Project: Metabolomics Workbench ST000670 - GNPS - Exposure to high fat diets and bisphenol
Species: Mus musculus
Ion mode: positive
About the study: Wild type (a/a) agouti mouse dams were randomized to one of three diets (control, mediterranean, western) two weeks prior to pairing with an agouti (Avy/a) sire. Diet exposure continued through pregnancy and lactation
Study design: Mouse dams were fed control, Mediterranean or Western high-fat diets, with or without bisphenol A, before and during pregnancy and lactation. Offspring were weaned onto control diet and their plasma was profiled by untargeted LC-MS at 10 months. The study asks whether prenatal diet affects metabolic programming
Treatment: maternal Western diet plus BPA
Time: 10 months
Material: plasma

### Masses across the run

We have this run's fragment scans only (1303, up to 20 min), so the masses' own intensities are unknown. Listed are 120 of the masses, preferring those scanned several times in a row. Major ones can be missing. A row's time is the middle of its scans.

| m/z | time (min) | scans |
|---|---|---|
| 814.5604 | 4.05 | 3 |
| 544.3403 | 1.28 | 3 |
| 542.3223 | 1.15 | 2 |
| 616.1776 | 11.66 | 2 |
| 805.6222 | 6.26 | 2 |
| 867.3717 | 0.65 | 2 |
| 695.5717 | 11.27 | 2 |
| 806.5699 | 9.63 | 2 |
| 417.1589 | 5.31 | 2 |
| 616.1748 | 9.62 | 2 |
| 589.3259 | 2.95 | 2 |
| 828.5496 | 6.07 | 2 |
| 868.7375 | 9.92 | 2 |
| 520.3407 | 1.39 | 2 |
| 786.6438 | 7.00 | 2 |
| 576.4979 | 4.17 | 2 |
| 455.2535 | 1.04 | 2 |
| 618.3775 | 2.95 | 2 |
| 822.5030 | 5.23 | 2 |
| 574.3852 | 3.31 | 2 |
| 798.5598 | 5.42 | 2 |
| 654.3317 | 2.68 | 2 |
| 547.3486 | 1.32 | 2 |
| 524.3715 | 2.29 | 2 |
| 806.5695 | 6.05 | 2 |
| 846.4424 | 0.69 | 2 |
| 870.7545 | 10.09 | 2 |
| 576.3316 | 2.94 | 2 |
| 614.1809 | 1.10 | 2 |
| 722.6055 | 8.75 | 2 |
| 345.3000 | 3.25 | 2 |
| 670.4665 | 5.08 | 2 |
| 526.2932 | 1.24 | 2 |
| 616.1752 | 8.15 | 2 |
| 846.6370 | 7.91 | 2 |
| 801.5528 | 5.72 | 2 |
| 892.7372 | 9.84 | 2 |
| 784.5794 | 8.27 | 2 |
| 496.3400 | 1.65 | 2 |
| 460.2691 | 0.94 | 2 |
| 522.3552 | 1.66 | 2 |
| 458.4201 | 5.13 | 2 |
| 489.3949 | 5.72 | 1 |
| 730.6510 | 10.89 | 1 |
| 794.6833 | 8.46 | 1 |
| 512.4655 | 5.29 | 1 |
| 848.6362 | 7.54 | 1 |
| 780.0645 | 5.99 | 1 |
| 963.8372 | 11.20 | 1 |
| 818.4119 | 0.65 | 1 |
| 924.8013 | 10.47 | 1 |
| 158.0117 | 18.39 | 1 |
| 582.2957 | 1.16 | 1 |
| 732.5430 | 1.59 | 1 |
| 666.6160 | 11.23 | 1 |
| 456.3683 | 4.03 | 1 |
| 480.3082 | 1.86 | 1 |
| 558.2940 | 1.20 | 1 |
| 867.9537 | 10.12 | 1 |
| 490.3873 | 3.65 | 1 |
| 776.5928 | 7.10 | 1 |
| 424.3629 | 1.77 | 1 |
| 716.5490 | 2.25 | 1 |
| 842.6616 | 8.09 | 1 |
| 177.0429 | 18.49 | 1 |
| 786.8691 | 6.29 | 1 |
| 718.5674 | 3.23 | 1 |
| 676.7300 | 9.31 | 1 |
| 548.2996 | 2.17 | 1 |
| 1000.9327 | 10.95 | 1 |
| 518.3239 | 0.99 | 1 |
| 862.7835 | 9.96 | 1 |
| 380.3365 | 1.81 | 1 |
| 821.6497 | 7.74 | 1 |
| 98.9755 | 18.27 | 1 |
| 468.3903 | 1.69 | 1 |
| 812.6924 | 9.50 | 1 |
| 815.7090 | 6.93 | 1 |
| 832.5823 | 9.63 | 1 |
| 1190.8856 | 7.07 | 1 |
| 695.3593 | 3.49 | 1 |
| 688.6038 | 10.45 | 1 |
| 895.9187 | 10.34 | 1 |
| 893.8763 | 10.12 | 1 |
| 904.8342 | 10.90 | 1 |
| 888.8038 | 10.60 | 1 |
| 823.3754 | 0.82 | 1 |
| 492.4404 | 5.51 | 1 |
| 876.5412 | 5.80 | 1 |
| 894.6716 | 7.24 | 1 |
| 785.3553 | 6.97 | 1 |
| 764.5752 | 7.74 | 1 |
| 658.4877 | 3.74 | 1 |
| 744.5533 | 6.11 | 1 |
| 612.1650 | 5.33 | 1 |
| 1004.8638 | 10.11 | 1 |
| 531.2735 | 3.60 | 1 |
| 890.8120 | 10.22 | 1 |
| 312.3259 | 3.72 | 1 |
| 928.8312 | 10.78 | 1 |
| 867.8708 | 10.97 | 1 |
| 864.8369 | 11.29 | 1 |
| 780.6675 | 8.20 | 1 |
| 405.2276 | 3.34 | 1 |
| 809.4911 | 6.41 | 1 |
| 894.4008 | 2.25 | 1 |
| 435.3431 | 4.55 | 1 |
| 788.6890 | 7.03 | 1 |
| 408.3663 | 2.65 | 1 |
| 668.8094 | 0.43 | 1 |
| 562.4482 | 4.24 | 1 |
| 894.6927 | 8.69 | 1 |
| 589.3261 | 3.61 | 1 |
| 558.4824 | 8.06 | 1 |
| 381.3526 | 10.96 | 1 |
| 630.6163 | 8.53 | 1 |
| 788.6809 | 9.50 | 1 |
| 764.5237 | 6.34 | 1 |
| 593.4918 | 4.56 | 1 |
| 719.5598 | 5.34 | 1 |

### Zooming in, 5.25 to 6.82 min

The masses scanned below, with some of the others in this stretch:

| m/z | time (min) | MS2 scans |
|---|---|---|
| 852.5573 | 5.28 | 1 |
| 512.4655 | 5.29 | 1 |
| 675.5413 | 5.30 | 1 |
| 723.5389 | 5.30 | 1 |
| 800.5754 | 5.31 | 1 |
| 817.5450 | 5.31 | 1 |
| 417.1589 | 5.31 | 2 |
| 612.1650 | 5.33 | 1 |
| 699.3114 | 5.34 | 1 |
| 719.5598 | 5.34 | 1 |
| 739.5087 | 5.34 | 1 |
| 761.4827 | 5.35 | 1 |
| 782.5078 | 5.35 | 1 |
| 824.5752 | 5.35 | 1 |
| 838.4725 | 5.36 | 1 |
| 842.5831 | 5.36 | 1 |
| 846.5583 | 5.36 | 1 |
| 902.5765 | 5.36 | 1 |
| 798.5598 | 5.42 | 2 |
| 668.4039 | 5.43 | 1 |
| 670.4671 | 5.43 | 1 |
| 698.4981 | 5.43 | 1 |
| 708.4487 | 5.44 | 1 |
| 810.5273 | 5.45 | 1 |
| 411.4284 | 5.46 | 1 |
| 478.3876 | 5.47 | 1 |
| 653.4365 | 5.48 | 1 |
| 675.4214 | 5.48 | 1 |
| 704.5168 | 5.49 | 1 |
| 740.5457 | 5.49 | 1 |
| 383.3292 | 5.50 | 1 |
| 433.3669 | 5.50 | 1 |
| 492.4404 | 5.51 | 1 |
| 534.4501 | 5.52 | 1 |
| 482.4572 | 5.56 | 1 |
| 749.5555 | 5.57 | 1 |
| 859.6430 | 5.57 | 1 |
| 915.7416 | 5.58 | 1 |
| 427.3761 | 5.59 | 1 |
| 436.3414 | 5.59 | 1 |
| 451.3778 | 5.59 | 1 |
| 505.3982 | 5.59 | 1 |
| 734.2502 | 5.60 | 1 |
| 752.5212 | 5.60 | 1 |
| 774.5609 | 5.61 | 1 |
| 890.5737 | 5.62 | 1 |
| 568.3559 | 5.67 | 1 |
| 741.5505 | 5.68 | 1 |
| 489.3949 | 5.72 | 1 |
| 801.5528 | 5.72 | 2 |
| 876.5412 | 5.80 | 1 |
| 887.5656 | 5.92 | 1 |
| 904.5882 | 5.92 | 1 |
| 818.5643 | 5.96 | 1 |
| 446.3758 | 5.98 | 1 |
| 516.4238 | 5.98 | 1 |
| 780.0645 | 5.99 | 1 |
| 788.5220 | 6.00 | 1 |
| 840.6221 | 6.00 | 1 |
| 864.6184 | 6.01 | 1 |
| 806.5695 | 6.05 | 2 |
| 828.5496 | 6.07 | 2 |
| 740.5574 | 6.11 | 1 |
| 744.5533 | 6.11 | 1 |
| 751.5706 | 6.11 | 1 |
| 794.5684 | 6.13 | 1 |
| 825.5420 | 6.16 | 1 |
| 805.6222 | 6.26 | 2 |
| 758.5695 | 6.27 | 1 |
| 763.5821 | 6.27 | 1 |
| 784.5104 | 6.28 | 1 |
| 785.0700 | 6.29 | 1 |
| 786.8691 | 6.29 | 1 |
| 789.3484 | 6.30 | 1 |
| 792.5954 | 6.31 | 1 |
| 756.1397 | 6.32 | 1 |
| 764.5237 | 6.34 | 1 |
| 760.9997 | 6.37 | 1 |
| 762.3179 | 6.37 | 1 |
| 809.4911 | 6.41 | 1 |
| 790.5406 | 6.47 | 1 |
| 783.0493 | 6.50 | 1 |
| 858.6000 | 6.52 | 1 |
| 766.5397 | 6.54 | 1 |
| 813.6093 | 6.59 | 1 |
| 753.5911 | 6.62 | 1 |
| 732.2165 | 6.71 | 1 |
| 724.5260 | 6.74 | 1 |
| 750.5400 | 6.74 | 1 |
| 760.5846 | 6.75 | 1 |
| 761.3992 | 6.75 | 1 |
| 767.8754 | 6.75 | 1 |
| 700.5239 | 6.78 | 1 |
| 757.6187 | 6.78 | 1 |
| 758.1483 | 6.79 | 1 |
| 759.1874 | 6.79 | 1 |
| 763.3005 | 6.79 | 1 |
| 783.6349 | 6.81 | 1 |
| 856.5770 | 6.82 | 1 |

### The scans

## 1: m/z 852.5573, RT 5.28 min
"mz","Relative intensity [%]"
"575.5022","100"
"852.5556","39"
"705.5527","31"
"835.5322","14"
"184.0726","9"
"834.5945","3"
PI 34:2, C43H79O13P, [M+NH4]+; phosphatidylinositol by its class-specific fragments.
Assigned peaks:
  575.5022: C37H67O4+
  705.5527: C39H77O10+
  835.5322: C43H80O13P+ (loss of NH3)
  852.5556: C43H83NO13P+ precursor

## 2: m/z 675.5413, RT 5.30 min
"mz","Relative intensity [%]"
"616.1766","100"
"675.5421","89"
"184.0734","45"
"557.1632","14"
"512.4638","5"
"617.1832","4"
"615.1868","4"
The ion is C37H76N2O6P+.

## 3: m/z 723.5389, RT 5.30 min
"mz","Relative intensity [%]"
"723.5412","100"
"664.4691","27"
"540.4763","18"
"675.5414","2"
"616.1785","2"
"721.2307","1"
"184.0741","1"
A weak lead: SM 34:2;O2, C39H77N2O6P, [M+Na]+.
Assigned peaks:
  664.4691: C36H68NNaO6P+ (loss of C3H9N)
  723.5412: C39H77N2NaO6P+ precursor

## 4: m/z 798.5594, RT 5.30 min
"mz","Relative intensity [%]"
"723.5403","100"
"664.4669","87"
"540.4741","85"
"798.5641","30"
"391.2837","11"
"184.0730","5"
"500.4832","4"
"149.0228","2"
Tentative composition C44H81NO9P+. A better scan would help confirm this.
Assigned peaks:
  184.0730: C5H15NO4P+
  391.2837: C24H39O4+
  798.5641: C44H81NO9P+ precursor

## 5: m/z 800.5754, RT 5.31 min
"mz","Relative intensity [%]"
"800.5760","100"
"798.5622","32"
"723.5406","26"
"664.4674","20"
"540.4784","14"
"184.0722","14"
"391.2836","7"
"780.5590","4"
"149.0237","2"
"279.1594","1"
Tentative composition C44H83NO9P+. A better scan would help confirm this.

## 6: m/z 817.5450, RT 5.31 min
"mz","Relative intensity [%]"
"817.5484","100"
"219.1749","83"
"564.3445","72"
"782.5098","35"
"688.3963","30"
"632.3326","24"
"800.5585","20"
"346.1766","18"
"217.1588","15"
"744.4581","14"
Ion C48H73N4O7+, likely [M+NH4]+ of C48H69N3O7; structure open.
Assigned peaks:
  217.1588: C15H21O+
  219.1749: C15H23O+
  346.1766: C18H24N3O4+
  564.3445: C33H46N3O5+
  632.3326: C36H46N3O7+
  688.3963: C40H54N3O7+
  744.4581: C44H62N3O7+ (loss of C4H11N)
  782.5098: C48H68N3O6+ (loss of H2O + NH3)
  817.5484: C48H73N4O7+ precursor
Chance of each structure for C48H69N3O7 [M+NH4]+:
  12% CC(C)(C)c1cc(Cn2c(=O)n(Cc3cc(C(C)(C)C)c(O)c(C(C)(C)C)c3)c(=O)n(C(O)c3cc(C(C)(C)C)c(O)c(C(C)(C)C)c3)c2=O)cc(C(C)(C)C)c1O (in silico)
  4% CC(C)(C)c1cc(Cn2c(=O)n(Cc3cc(C(C)(C)C)c(O)c(C(C)(C)C)c3)c(=O)n(Cc3cc(C(C)(C)C)c(O)c(C(C)(C)CO)c3)c2=O)cc(C(C)(C)C)c1O (in silico)
  84% something else

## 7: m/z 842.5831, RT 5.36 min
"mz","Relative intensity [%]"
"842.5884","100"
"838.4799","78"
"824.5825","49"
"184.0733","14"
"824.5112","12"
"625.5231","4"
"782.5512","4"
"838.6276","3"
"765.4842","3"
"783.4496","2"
Tentative composition C46H85NO10P+. A better scan would help confirm this.

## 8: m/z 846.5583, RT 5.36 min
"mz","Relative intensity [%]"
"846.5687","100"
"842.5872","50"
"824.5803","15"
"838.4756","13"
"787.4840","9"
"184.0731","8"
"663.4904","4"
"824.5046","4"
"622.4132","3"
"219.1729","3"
Tentative composition C46H82NNaO9P+. This ion alone may not settle the call.

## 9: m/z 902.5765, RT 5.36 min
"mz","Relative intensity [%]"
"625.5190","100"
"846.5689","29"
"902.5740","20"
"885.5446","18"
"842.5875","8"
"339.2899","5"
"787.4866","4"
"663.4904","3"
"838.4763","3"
[M+NH4]+ of PI 38:5, C47H81O13P (rule-based lipid annotation). Sum composition; the individual chains are not resolved.
Assigned peaks:
  339.2899: C21H39O3+
  846.5689: C45H83O12P+•
  885.5446: C47H82O13P+ (loss of NH3)
  902.5740: C47H85NO13P+ precursor

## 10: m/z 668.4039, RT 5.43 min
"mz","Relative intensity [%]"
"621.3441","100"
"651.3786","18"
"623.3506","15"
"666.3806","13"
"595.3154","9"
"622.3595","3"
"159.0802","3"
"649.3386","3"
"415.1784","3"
Losses from the precursor: NH3 to 651.3786, C2H7N to 623.3506.

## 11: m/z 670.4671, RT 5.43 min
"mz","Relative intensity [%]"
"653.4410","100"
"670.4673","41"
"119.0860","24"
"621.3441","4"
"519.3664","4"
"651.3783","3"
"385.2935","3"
Ion C40H64NO7+, likely [M+NH4]+ of C40H60O7; structure open.
Assigned peaks:
  119.0860: C9H11+
  519.3664: C31H51O6+
  653.4410: C40H61O7+ (loss of NH3)
  670.4673: C40H64NO7+ precursor

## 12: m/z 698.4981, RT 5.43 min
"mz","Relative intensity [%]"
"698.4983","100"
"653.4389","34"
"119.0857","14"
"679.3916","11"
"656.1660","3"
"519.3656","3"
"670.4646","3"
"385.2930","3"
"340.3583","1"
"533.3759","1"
Losses from the precursor: C2H7N to 653.4389. By mass alone: 119.0857 C9H11+.

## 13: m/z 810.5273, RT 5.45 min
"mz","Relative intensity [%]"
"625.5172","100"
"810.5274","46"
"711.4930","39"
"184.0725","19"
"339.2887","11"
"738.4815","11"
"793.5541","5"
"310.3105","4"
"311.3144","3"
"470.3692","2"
Level 3: PS 38:5 | C44H76NO10P | [M+H]+.
Assigned peaks:
  310.3105: C20H40NO+
  339.2887: C21H39O3+
  738.4815: C44H69NO6P+
  810.5274: C44H77NO10P+ precursor

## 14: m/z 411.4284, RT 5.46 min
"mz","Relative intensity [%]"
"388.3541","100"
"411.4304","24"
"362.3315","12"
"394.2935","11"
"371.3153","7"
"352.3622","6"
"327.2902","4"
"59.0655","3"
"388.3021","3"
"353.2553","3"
Tentative composition C26H55N2O+. A better scan would help confirm this. Much of the strong signal is not assigned to this ion.

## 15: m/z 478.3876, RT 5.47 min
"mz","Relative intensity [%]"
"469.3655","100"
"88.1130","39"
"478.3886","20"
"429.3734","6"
Tentative composition C29H52NO4+. A better scan would help confirm this. Much of the strong signal is not assigned to this ion.

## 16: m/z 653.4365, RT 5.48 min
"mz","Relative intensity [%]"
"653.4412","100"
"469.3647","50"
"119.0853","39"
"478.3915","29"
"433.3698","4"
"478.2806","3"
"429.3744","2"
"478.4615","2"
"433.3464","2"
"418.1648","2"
Comes out with scan 11, and together they fit one molecule, C40H60O7, as [M+NH4]+ there and [M+H]+ here. That would make the ion C40H61O7+.
Assigned peaks:
  119.0853: C9H11+
  429.3744: C29H49O2+
  433.3464: C31H45O+
  433.3698: C28H49O3+
  469.3647: C31H49O3+
  653.4412: C40H61O7+ precursor

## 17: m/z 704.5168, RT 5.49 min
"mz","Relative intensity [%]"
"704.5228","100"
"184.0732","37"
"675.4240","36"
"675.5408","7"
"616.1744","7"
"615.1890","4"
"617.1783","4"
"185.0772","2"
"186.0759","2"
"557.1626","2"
A weak lead: PC 30:1, C38H74NO8P, [M+H]+.

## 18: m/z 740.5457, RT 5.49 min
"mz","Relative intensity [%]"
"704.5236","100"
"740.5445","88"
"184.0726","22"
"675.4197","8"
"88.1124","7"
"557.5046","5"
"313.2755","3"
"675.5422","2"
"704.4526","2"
Losses from the precursor: 2 H2O to 704.5236. By mass alone: 88.1124 C5H14N+. Candidate ion formulas, none certain: C45H74NO7+ 0.40; C38H79NO10P+ 0.28.

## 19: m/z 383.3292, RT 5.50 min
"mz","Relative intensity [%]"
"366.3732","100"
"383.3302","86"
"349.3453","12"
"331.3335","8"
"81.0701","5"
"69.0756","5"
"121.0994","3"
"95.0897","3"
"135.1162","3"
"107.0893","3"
Tentative composition C27H43O+. The call may need more than this one scan. Much of the strong signal is not assigned to this ion.

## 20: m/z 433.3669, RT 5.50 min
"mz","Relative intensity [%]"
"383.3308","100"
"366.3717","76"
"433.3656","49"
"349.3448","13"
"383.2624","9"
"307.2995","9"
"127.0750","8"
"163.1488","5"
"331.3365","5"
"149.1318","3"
Tentative composition C28H49O3+. Class: Steroids and steroid derivatives.
Assigned peaks:
  127.0750: C7H11O2+
  163.1488: C12H19+
  307.2995: C21H39O+
  331.3365: C24H43+
  349.3448: C24H45O+ (loss of C4H4O2)
  383.3308: C27H43O+
  433.3656: C28H49O3+ precursor
Chance of each structure for C28H48O3 [M+H]+:
  14% COC(=O)CCC1(C)C(=O)CC(C)C2C1CCC1(C)C(C(C)CCCC(C)C)CCC21
  6% COC(CCC(C)C1CCC2C3CC4OC45CC(O)CCC5(C)C3CCC12C)C(C)C
  5% COC12CC(O)CCC1(C)C1CCC3(C)C(C(C)C=CCC(C)C)CCC3C1CC2O
  5% COC1CCC2(C)C3CCC4(C)C(C(C)CCCC(C)C)CCC4C3CC3OC32C1O
  70% something else

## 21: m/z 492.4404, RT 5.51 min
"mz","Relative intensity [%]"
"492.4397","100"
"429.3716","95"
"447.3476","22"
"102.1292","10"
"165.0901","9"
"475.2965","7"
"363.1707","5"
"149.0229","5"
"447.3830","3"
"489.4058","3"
Candidate ion formulas, none certain: C31H58NO3+ 0.60. Assuming C31H58NO3+: fragments: 429.3716 C29H49O2+, 165.0901 C10H13O2+.

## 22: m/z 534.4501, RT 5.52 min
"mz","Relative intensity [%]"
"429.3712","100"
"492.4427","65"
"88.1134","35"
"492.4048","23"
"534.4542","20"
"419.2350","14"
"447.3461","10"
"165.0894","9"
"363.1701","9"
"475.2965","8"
Tentative composition C33H60NO4+.
Assigned peaks:
  88.1134: C5H14N+
  429.3712: C29H49O2+
  447.3461: C28H47O4+ (loss of C5H13N)
  492.4048: C30H54NO4+ (loss of C3H6)
  492.4427: C31H58NO3+ (loss of C2H2O)
  534.4542: C33H60NO4+ precursor
Chance of each structure for C33H56O4 [M+NH4]+:
  9% CCCC(=O)OC1Cc2c(C)c(O)c(C)c(C)c2OC1(C)CCCC(C)CCCC(C)CCCC(C)C
  4% Cc1c(C)c2c(c(C)c1O)CC(OC(=O)C(C)C)C(C)(CCCC(C)CCCC(C)CCCC(C)C)O2
  87% something else

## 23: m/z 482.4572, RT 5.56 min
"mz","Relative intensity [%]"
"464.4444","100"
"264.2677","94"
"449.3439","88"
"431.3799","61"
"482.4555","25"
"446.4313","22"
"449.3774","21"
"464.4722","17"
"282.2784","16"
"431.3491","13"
The fragments point to ceramide: Cer 18:1;O2/12:0, C30H59NO3, [M+H]+. Double-bond positions are not determined.
Assigned peaks:
  264.2677: C18H34N+
  282.2784: C18H36NO+
  464.4444: C30H58NO2+ (loss of H2O)
  482.4555: C30H60NO3+ precursor

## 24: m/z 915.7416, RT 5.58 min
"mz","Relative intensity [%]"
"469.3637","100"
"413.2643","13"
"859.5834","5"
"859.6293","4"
The ion is C58H100NaO6+.
Assigned peaks:
  413.2643: C24H38NaO4+
  469.3637: C29H50NaO3+

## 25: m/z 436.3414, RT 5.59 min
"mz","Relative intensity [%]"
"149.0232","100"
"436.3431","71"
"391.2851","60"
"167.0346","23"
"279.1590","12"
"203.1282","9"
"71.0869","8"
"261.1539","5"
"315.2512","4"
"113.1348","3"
Ion C26H46NO4+, likely [M+NH4]+ of C26H42O4; structure open. Class: Benzene and substituted derivatives. A better scan would help confirm this.
Assigned peaks:
  149.0232: C8H5O3+
  167.0346: C8H7O4+
  203.1282: C10H19O4+
  279.1590: C16H23O4+
  315.2512: C18H35O4+
  391.2851: C24H39O4+ (loss of C2H7N)
  436.3431: C26H46NO4+ precursor

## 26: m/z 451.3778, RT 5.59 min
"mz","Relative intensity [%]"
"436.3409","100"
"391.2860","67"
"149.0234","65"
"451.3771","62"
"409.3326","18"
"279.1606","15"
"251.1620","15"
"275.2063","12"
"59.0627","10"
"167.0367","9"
Losses from the precursor: C3H6 to 409.3326.

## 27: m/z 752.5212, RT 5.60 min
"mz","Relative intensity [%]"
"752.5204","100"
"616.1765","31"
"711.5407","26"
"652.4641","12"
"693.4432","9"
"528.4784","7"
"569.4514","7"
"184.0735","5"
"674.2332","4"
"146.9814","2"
Tentative composition C40H76NNaO8P+.

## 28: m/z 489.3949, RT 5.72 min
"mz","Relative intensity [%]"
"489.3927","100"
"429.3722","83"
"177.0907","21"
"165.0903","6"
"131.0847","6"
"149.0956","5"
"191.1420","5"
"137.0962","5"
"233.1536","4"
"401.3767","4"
The ion is C31H53O4+.
Assigned peaks:
  131.0847: C10H11+
  137.0962: C9H13O+
  149.0956: C10H13O+
  165.0903: C10H13O2+
  177.0907: C11H13O2+
  191.1420: C13H19O+
  233.1536: C15H21O2+
  401.3767: C28H49O+ (loss of C3H4O3)
  429.3722: C29H49O2+ (loss of C2H4O2)
  489.3927: C31H53O4+ precursor

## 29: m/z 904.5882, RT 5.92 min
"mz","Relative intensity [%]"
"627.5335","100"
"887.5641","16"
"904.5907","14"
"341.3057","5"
Ion C47H87NO13P+, likely [M+NH4]+ of C47H83O13P; structure open.
Assigned peaks:
  341.3057: C21H41O3+
  627.5335: C41H71O4+
  887.5641: C47H84O13P+ (loss of NH3)
  904.5907: C47H87NO13P+ precursor

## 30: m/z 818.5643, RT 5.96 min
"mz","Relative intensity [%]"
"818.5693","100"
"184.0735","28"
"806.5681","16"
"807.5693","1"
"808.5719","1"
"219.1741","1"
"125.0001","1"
Tentative composition C47H81NO8P+. A better scan would help confirm this.
Assigned peaks:
  184.0735: C5H15NO4P+
  818.5693: C47H81NO8P+ precursor

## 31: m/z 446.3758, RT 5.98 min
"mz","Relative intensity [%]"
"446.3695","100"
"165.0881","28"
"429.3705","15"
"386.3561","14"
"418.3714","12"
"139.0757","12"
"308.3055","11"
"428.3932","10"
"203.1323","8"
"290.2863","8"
Losses from the precursor: C2H4O2 to 386.3561.

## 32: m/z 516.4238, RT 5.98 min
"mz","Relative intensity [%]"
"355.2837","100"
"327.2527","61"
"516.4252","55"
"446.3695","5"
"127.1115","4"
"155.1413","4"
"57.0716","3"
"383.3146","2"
Ion C29H58NO6+, likely [M+NH4]+ of C29H54O6; structure open.
Assigned peaks:
  327.2527: C19H35O4+
  355.2837: C21H39O4+
  516.4252: C29H58NO6+ precursor

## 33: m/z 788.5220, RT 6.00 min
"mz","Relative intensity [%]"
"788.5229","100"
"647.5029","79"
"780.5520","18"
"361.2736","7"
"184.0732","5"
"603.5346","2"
The ion is C45H75NO8P+.
Assigned peaks:
  184.0732: C5H15NO4P+
  361.2736: C23H37O3+
  647.5029: C43H67O4+
  788.5229: C45H75NO8P+ precursor

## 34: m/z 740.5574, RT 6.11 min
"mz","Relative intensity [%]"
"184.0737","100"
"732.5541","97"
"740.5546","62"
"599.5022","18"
Lipid: PC O-34:4 (C42H78NO7P, [M+H]+).
Assigned peaks:
  184.0737: C5H15NO4P+
  599.5022: C39H67O4+
  740.5546: C42H79NO7P+ precursor

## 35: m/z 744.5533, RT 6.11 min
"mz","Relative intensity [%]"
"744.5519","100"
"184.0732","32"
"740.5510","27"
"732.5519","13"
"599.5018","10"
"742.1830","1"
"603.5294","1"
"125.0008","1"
The ion is C41H79NO8P+. Class: Glycerophospholipids.
Assigned peaks:
  184.0732: C5H15NO4P+
  599.5018: C39H67O4+
  744.5519: C41H79NO8P+ precursor

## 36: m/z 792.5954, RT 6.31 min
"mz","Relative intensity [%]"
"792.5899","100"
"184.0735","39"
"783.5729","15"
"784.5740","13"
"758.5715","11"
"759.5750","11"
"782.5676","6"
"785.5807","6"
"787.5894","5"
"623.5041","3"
Probably PC O-38:6, C46H82NO7P, as [M+H]+.

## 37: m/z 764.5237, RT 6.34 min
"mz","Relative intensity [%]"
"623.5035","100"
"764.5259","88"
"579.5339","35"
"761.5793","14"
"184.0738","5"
Lipid: PE 38:6 (C43H74NO8P, [M+H]+).
Assigned peaks:
  579.5339: C37H71O4+
  623.5035: C41H67O4+
  764.5259: C43H75NO8P+ precursor

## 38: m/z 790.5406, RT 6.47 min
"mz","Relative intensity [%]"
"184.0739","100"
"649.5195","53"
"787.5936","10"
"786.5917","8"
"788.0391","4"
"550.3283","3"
The ion is C45H77NO8P+.
Assigned peaks:
  184.0739: C5H15NO4P+
  649.5195: C43H69O4+

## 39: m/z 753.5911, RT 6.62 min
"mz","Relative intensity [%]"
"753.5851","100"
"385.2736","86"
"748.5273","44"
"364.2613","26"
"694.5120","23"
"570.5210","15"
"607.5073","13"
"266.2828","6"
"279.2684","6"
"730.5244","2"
A weak lead: SM 36:1;O2, C41H83N2O6P, [M+Na]+.
Assigned peaks:
  266.2828: C18H36N+
  279.2684: C19H35O+
  694.5120: C38H74NNaO6P+ (loss of C3H9N)
  753.5851: C41H83N2NaO6P+ precursor

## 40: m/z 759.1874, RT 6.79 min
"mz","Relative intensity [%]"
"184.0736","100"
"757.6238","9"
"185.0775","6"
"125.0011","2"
Candidate ion formulas, none certain: C37H36NaO16+ 0.20.

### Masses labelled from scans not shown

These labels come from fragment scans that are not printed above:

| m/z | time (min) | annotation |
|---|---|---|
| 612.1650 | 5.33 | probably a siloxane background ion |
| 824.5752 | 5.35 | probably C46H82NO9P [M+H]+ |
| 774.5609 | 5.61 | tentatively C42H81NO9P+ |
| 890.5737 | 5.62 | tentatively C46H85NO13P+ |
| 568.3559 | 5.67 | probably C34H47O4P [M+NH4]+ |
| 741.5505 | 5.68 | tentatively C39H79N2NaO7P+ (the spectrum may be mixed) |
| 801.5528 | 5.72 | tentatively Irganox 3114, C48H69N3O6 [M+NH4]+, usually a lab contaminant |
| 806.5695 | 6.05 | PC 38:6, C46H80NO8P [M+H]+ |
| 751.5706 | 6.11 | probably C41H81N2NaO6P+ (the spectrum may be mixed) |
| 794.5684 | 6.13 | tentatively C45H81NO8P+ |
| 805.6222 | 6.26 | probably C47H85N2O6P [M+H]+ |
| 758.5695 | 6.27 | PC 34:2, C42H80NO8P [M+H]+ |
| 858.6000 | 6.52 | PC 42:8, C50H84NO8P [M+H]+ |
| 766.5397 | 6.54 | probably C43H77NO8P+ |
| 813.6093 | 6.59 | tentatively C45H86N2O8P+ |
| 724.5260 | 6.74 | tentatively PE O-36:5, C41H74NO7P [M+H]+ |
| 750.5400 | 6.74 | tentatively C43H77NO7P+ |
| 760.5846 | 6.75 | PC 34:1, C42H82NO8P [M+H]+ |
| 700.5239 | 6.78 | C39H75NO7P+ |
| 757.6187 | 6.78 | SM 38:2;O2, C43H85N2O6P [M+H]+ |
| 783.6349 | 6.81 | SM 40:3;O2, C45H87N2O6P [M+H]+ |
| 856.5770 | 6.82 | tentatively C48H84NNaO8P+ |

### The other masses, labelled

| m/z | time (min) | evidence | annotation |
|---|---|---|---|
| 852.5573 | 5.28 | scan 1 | PI 34:2, C43H79O13P [M+NH4]+ |
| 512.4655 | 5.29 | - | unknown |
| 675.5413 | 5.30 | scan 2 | probably C37H76N2O6P+ |
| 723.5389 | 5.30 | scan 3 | tentatively SM 34:2;O2, C39H77N2O6P [M+Na]+ |
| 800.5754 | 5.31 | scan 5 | tentatively C44H83NO9P+ |
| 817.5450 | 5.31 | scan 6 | probably C48H69N3O7 [M+NH4]+ |
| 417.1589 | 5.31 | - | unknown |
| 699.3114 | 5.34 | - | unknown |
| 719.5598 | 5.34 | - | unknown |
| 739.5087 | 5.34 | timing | probably [M+K]+ of the molecule that gives 723.5389 (tentatively SM 34:2;O2) |
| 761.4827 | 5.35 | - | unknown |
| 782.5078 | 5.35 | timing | probably [M+H-H2O]+ of the molecule that gives 817.5450 (C48H69N3O7) |
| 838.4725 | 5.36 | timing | probably [M+K]+ of the molecule that gives 817.5450 (C48H69N3O7) |
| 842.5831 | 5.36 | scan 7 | tentatively C46H85NO10P+ |
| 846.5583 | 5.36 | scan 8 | tentatively C46H82NNaO9P+ |
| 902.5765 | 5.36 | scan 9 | PI 38:5, C47H81O13P [M+NH4]+ |
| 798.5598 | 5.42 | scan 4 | tentatively C44H81NO9P+ |
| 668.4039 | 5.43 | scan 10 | unknown |
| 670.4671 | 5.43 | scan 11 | probably C40H60O7 [M+NH4]+ |
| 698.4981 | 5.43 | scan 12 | unknown |
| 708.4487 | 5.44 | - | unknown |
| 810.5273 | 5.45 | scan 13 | PS 38:5, C44H76NO10P [M+H]+ |
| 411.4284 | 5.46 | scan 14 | tentatively C26H55N2O+ (the spectrum may be mixed) |
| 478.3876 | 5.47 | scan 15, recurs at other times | tentatively C29H52NO4+ (the spectrum may be mixed) (perhaps background, or a peak's tail) |
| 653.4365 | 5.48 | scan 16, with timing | probably [M+H]+ of the molecule that gives 670.4671 (C40H60O7) |
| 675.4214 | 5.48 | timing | probably [M+Na]+ of the molecule that gives 670.4671 (C40H60O7) |
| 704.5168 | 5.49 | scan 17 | tentatively PC 30:1, C38H74NO8P [M+H]+ |
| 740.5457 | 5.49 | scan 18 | unknown |
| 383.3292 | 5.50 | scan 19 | tentatively C27H43O+ (the spectrum may be mixed) |
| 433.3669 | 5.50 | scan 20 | tentatively C28H49O3+ |
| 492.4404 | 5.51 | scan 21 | unknown |
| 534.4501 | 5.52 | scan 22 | tentatively C33H60NO4+ |
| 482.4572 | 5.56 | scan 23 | Cer 18:1;O2/12:0, C30H59NO3 [M+H]+ |
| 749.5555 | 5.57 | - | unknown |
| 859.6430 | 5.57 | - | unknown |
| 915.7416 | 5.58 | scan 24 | C58H100NaO6+ |
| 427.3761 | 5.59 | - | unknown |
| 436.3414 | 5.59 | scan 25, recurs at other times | probably C26H42O4 [M+NH4]+ (perhaps background, or a peak's tail) |
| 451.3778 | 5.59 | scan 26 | unknown |
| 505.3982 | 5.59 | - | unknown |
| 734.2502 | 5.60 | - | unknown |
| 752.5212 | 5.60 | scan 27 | tentatively C40H76NNaO8P+ |
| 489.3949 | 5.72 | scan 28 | C31H53O4+ |
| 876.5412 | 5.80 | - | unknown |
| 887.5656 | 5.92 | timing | probably [M+H]+ of the molecule that gives 904.5882 (C47H83O13P) |
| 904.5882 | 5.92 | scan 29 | probably C47H83O13P [M+NH4]+ |
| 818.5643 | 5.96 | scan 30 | tentatively C47H81NO8P+ |
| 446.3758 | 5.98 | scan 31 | unknown |
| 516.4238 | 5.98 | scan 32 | probably C29H54O6 [M+NH4]+ |
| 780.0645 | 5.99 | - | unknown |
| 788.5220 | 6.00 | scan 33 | C45H75NO8P+ |
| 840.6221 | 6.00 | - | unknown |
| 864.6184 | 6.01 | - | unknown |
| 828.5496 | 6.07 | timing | probably [M+Na]+ of the molecule that gives 806.5695 (PC 38:6) |
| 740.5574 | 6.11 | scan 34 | PC O-34:4, C42H78NO7P [M+H]+ |
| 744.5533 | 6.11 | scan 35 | C41H79NO8P+ |
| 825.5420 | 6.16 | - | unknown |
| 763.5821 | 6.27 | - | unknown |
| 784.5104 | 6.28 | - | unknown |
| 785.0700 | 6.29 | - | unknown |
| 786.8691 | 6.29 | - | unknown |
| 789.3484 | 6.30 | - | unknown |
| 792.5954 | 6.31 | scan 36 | likely PC O-38:6, C46H82NO7P [M+H]+ |
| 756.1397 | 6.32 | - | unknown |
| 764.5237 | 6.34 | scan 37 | PE 38:6, C43H74NO8P [M+H]+ |
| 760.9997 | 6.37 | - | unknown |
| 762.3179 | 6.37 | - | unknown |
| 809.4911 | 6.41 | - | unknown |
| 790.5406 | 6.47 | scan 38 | C45H77NO8P+ |
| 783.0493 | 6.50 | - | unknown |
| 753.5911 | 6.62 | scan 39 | tentatively SM 36:1;O2, C41H83N2O6P [M+Na]+ |
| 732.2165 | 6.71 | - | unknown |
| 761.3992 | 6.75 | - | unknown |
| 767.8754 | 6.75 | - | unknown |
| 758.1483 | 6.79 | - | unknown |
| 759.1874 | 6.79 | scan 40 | unknown |
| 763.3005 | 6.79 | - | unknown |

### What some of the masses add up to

- At 5.30 min, 2 masses probably come from one molecule, tentatively SM 34:2;O2 (C39H77N2O6P): 723.5389 [M+Na]+ and 739.5087 [M+K]+.
- At 5.31 min, 3 masses probably come from one molecule, C48H69N3O7: 817.5450 [M+NH4]+, 838.4725 [M+K]+ and 782.5078 [M+H-H2O]+.
- At 5.43 min, 3 masses probably come from one molecule, C40H60O7: 670.4671 [M+NH4]+, 653.4365 [M+H]+ and 675.4214 [M+Na]+.
- At 5.92 min, 2 masses probably come from one molecule, C47H83O13P: 904.5882 [M+NH4]+ and 887.5656 [M+H]+.
- At 6.05 min, 2 masses probably come from one molecule, PC 38:6 (C46H80NO8P): 806.5695 [M+H]+ and 828.5496 [M+Na]+.